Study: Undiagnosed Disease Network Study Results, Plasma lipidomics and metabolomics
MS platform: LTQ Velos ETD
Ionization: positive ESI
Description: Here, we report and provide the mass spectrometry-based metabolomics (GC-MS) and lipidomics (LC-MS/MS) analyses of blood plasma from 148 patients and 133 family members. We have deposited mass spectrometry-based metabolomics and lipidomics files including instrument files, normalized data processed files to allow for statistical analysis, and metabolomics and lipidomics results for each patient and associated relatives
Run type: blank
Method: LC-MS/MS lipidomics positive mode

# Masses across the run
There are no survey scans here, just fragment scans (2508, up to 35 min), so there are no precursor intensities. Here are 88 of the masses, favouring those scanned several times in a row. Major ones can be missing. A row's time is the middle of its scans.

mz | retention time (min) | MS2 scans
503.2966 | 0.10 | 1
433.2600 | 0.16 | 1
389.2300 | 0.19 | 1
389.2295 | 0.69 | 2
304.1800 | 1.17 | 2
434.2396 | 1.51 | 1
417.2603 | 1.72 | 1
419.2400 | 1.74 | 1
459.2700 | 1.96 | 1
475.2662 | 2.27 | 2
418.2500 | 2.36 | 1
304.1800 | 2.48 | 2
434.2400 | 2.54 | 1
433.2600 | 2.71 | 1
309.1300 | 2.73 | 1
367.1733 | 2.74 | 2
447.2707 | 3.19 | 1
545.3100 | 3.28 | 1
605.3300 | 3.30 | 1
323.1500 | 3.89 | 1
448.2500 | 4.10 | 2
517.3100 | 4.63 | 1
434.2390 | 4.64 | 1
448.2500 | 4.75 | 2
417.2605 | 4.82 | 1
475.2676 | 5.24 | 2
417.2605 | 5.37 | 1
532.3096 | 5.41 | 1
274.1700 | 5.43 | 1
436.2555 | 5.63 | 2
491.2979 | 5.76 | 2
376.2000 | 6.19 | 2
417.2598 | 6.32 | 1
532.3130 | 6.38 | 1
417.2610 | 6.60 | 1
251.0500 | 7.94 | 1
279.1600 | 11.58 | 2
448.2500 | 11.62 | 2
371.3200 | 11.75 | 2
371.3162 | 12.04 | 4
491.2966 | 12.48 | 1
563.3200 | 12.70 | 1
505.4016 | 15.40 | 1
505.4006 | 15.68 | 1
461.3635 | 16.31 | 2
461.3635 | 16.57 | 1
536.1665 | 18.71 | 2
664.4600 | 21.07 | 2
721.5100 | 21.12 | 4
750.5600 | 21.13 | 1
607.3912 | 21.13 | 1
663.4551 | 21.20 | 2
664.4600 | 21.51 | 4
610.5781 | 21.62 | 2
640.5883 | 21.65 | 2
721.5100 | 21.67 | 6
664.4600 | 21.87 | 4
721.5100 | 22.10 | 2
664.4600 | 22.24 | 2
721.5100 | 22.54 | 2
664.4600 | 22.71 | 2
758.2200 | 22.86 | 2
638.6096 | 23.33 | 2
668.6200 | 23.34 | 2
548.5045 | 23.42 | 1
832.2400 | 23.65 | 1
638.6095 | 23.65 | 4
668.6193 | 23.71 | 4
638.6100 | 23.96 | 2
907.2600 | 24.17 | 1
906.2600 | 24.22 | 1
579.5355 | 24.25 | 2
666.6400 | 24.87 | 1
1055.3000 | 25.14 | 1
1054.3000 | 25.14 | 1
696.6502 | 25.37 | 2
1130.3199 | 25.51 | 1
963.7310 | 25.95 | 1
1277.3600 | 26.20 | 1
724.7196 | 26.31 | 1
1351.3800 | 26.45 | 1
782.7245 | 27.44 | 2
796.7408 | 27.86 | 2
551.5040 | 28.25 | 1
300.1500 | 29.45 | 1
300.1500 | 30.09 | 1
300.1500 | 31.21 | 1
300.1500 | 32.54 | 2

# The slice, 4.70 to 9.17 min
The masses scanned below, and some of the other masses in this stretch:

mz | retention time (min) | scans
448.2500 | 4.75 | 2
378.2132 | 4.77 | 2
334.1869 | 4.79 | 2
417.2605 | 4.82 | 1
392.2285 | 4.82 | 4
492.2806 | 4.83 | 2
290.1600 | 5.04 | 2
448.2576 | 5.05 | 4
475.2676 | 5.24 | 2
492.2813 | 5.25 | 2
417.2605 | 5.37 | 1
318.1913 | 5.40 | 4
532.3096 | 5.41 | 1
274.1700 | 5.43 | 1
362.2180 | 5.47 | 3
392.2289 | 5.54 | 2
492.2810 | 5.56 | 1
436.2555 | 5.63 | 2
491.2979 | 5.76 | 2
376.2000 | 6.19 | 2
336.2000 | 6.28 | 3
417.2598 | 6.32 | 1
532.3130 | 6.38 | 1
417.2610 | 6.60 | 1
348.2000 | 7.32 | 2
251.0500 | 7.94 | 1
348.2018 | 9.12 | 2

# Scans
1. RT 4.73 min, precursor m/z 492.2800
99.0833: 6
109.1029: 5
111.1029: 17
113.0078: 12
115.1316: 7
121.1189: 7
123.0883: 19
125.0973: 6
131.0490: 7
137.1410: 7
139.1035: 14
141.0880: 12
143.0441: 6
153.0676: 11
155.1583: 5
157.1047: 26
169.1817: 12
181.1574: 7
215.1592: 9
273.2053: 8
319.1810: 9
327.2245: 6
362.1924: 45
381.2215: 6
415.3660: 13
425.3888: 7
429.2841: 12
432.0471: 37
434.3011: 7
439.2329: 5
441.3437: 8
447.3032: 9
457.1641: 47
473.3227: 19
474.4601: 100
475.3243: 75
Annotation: Best ion formula, uncertain: C23H42NO10+. A better scan would help confirm this. Much of the strong signal is not assigned to this ion.

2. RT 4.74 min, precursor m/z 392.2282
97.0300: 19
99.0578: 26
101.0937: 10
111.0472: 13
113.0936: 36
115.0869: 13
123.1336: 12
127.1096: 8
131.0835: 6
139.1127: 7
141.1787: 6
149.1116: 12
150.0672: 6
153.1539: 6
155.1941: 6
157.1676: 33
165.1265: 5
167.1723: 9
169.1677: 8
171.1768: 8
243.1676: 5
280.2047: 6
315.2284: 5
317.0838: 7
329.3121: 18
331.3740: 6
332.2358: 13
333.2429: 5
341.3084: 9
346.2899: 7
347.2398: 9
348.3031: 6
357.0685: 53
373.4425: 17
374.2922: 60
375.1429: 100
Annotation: Best ion formula, uncertain: C18H34NO8+. A better scan would help confirm this. Much of the strong signal is not assigned to this ion.

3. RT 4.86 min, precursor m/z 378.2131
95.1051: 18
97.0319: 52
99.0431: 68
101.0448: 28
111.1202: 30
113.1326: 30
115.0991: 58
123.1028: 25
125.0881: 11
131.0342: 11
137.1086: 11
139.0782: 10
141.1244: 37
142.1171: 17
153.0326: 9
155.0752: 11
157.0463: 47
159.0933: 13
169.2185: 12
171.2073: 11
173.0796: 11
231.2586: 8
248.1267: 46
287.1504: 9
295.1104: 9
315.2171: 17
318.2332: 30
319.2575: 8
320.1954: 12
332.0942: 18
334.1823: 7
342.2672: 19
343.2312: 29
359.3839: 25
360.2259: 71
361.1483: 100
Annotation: Best ion formula, uncertain: C17H32NO8+. A better scan would help confirm this. Much of the strong signal is not assigned to this ion.

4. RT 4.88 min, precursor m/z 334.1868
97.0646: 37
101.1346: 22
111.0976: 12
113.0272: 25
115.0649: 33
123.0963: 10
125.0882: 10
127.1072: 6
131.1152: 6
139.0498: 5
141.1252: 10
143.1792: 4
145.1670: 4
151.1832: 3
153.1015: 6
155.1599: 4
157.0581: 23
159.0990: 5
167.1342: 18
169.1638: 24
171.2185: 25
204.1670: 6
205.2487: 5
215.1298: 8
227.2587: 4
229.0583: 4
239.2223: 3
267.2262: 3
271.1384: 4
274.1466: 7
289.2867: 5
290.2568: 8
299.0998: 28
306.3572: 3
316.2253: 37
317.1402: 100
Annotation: Composition C15H28NO7+; not identified further. A better scan would help confirm this. Much of the strong signal is not assigned to this ion.

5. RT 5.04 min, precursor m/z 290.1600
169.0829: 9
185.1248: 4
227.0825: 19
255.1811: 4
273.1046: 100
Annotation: Composition C13H24NO6+; not identified further. A better scan would help confirm this. Much of the strong signal is not assigned to this ion.

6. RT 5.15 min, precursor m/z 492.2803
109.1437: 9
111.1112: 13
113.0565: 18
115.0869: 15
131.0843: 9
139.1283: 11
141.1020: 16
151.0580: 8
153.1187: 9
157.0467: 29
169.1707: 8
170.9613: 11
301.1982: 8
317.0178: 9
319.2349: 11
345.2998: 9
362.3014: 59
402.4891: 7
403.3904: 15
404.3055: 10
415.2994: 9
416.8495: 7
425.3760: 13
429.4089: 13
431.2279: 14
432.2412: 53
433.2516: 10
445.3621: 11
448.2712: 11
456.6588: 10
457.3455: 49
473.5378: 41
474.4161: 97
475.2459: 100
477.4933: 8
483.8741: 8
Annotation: Best ion formula, uncertain: C23H42NO10+. A better scan would help confirm this. Much of the strong signal is not assigned to this ion.

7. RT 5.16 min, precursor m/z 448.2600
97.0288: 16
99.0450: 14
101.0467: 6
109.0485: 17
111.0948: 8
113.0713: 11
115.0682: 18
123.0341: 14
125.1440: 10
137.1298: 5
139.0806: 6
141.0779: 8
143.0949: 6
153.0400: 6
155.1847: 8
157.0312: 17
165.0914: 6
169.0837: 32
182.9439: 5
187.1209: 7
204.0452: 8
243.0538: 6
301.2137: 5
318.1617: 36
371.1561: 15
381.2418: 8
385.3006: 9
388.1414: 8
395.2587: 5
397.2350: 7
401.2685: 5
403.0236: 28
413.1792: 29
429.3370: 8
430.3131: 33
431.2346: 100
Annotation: Mass differences fit NH3 to 431.2346. Small ions: 165.0914 C10H13O2+, 113.0713 C5H9N2O+, 97.0288 C5H5O2+. Formula: undetermined. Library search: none.

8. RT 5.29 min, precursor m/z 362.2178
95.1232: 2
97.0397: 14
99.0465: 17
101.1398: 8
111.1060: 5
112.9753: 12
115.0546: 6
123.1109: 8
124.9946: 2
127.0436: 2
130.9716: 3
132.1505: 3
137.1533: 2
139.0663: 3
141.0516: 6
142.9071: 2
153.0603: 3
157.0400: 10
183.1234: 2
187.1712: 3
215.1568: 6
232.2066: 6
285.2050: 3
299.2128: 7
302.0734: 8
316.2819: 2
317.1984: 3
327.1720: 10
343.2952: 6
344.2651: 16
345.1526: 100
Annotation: Composition C17H32NO7+; not identified further. A better scan would help confirm this. Much of the strong signal is not assigned to this ion.

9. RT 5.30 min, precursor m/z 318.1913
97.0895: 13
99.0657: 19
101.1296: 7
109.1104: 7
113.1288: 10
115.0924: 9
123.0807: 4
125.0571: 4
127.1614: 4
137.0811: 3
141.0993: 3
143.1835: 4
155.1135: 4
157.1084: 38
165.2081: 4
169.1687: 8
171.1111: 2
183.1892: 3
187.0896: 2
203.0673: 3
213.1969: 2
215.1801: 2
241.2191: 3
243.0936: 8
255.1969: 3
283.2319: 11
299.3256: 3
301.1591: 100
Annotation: Composition C15H28NO6+; not identified further. A better scan would help confirm this. Much of the strong signal is not assigned to this ion.

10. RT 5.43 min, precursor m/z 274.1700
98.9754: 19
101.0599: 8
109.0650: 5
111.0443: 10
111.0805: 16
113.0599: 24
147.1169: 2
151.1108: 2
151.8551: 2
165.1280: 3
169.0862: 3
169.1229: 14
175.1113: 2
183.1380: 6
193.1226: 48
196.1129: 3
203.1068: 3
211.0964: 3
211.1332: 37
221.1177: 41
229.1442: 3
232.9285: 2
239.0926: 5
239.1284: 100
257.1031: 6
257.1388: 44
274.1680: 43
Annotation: Small ions: 111.0805 C7H11O+, 109.0650 C7H9O+. Formula: undetermined. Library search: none.

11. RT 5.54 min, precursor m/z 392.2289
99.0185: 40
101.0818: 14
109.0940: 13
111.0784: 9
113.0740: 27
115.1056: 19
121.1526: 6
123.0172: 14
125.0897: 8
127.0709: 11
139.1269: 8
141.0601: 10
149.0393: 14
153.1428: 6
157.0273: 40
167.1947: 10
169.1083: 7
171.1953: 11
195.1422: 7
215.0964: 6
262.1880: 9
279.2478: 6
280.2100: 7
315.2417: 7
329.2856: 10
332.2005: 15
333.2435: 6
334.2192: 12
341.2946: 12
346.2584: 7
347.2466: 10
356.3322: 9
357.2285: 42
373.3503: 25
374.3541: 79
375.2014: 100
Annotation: Mass differences fit NH3 to 375.2014. Small ions: 169.1083 C7H13N4O+, 99.0185 C3H3N2O2+. Formula: undetermined. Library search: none.

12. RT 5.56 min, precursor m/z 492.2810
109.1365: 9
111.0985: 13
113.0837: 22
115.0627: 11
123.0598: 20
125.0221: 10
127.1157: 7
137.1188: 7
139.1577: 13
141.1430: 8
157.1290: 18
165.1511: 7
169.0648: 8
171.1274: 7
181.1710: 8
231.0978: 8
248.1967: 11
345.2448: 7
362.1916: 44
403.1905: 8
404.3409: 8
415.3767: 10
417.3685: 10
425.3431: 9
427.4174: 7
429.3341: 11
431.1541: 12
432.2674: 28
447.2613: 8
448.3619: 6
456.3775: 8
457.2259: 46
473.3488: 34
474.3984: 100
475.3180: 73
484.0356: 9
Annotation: Composition C23H42NO10+; not identified further. A better scan would help confirm this. Much of the strong signal is not assigned to this ion.

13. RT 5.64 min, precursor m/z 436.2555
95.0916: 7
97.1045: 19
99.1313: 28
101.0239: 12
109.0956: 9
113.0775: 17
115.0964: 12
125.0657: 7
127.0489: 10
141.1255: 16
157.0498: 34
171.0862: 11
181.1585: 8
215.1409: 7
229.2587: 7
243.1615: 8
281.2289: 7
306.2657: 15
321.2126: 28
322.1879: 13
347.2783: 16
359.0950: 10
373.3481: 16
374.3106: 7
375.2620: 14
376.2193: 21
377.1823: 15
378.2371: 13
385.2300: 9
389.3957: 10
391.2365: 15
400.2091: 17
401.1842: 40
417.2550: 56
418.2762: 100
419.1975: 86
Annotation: Mass differences fit C3H9N to 377.1823. Small ions: 157.0498 C7H9O4+, 101.0239 C4H5O3+. Formula: undetermined. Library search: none.

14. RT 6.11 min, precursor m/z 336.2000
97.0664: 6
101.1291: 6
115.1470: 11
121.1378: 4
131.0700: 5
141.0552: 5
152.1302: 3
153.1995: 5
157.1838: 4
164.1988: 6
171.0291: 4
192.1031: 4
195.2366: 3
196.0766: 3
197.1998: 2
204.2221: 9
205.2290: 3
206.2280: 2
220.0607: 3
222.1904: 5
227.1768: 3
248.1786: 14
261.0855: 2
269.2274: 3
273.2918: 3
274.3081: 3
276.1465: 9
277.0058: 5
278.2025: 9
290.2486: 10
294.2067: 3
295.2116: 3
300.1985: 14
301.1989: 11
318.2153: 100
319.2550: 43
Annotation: Small ions: 131.0700 C6H11O3+. Formula: undetermined. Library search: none.

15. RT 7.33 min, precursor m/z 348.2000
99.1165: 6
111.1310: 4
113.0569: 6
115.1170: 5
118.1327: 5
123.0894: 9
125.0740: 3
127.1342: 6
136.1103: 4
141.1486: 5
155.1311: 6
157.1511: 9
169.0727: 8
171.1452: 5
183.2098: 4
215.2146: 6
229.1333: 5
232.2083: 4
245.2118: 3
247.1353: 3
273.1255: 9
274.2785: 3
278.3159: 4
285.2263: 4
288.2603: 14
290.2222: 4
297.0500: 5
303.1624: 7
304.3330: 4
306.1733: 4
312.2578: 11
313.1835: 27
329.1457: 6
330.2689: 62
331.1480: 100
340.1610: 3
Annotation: Small ions: 169.0727 C6H9N4O2+, 99.1165 C7H15+. Formula: undetermined. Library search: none.

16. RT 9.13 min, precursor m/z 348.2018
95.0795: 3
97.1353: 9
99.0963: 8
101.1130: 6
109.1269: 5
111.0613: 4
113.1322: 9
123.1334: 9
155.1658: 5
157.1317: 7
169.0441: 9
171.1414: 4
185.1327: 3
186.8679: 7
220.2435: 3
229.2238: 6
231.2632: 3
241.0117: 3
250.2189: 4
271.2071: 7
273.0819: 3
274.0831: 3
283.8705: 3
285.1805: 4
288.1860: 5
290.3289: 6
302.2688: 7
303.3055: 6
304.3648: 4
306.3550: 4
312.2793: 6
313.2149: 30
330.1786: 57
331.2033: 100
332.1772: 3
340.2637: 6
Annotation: Best ion formula, uncertain: C16H30NO7+. A better scan would help confirm this. Much of the strong signal is not assigned to this ion.

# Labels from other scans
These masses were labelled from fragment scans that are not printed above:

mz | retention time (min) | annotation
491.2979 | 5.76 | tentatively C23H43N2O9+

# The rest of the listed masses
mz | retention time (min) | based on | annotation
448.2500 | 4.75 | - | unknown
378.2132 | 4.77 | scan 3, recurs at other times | tentatively C17H32NO8+ (the spectrum may be mixed) (perhaps background, or a peak's tail)
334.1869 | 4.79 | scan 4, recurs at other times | probably C15H28NO7+ (the spectrum may be mixed) (perhaps background, or a peak's tail)
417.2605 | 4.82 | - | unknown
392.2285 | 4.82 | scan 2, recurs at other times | tentatively C18H34NO8+ (the spectrum may be mixed) (perhaps background, or a peak's tail)
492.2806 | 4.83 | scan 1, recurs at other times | tentatively C23H42NO10+ (the spectrum may be mixed) (perhaps background, or a peak's tail)
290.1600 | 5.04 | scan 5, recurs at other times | probably C13H24NO6+ (the spectrum may be mixed) (perhaps background, or a peak's tail)
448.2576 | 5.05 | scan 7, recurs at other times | unknown (perhaps background, or a peak's tail)
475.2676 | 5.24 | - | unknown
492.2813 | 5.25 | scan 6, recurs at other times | tentatively C23H42NO10+ (the spectrum may be mixed) (perhaps background, or a peak's tail)
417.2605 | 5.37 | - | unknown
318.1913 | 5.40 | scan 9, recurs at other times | probably C15H28NO6+ (the spectrum may be mixed) (perhaps background, or a peak's tail)
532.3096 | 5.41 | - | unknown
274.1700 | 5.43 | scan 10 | unknown
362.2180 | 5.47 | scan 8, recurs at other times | probably C17H32NO7+ (the spectrum may be mixed) (perhaps background, or a peak's tail)
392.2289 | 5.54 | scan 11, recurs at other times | unknown (perhaps background, or a peak's tail)
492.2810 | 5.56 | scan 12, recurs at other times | probably C23H42NO10+ (the spectrum may be mixed) (perhaps background, or a peak's tail)
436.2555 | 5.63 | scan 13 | unknown
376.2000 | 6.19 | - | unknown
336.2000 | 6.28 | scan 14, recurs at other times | unknown (perhaps background, or a peak's tail)
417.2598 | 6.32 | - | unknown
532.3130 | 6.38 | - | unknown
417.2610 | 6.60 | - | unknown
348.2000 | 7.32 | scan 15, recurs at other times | unknown (perhaps background, or a peak's tail)
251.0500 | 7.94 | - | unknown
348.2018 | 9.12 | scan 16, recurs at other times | tentatively C16H30NO7+ (the spectrum may be mixed) (perhaps background, or a peak's tail)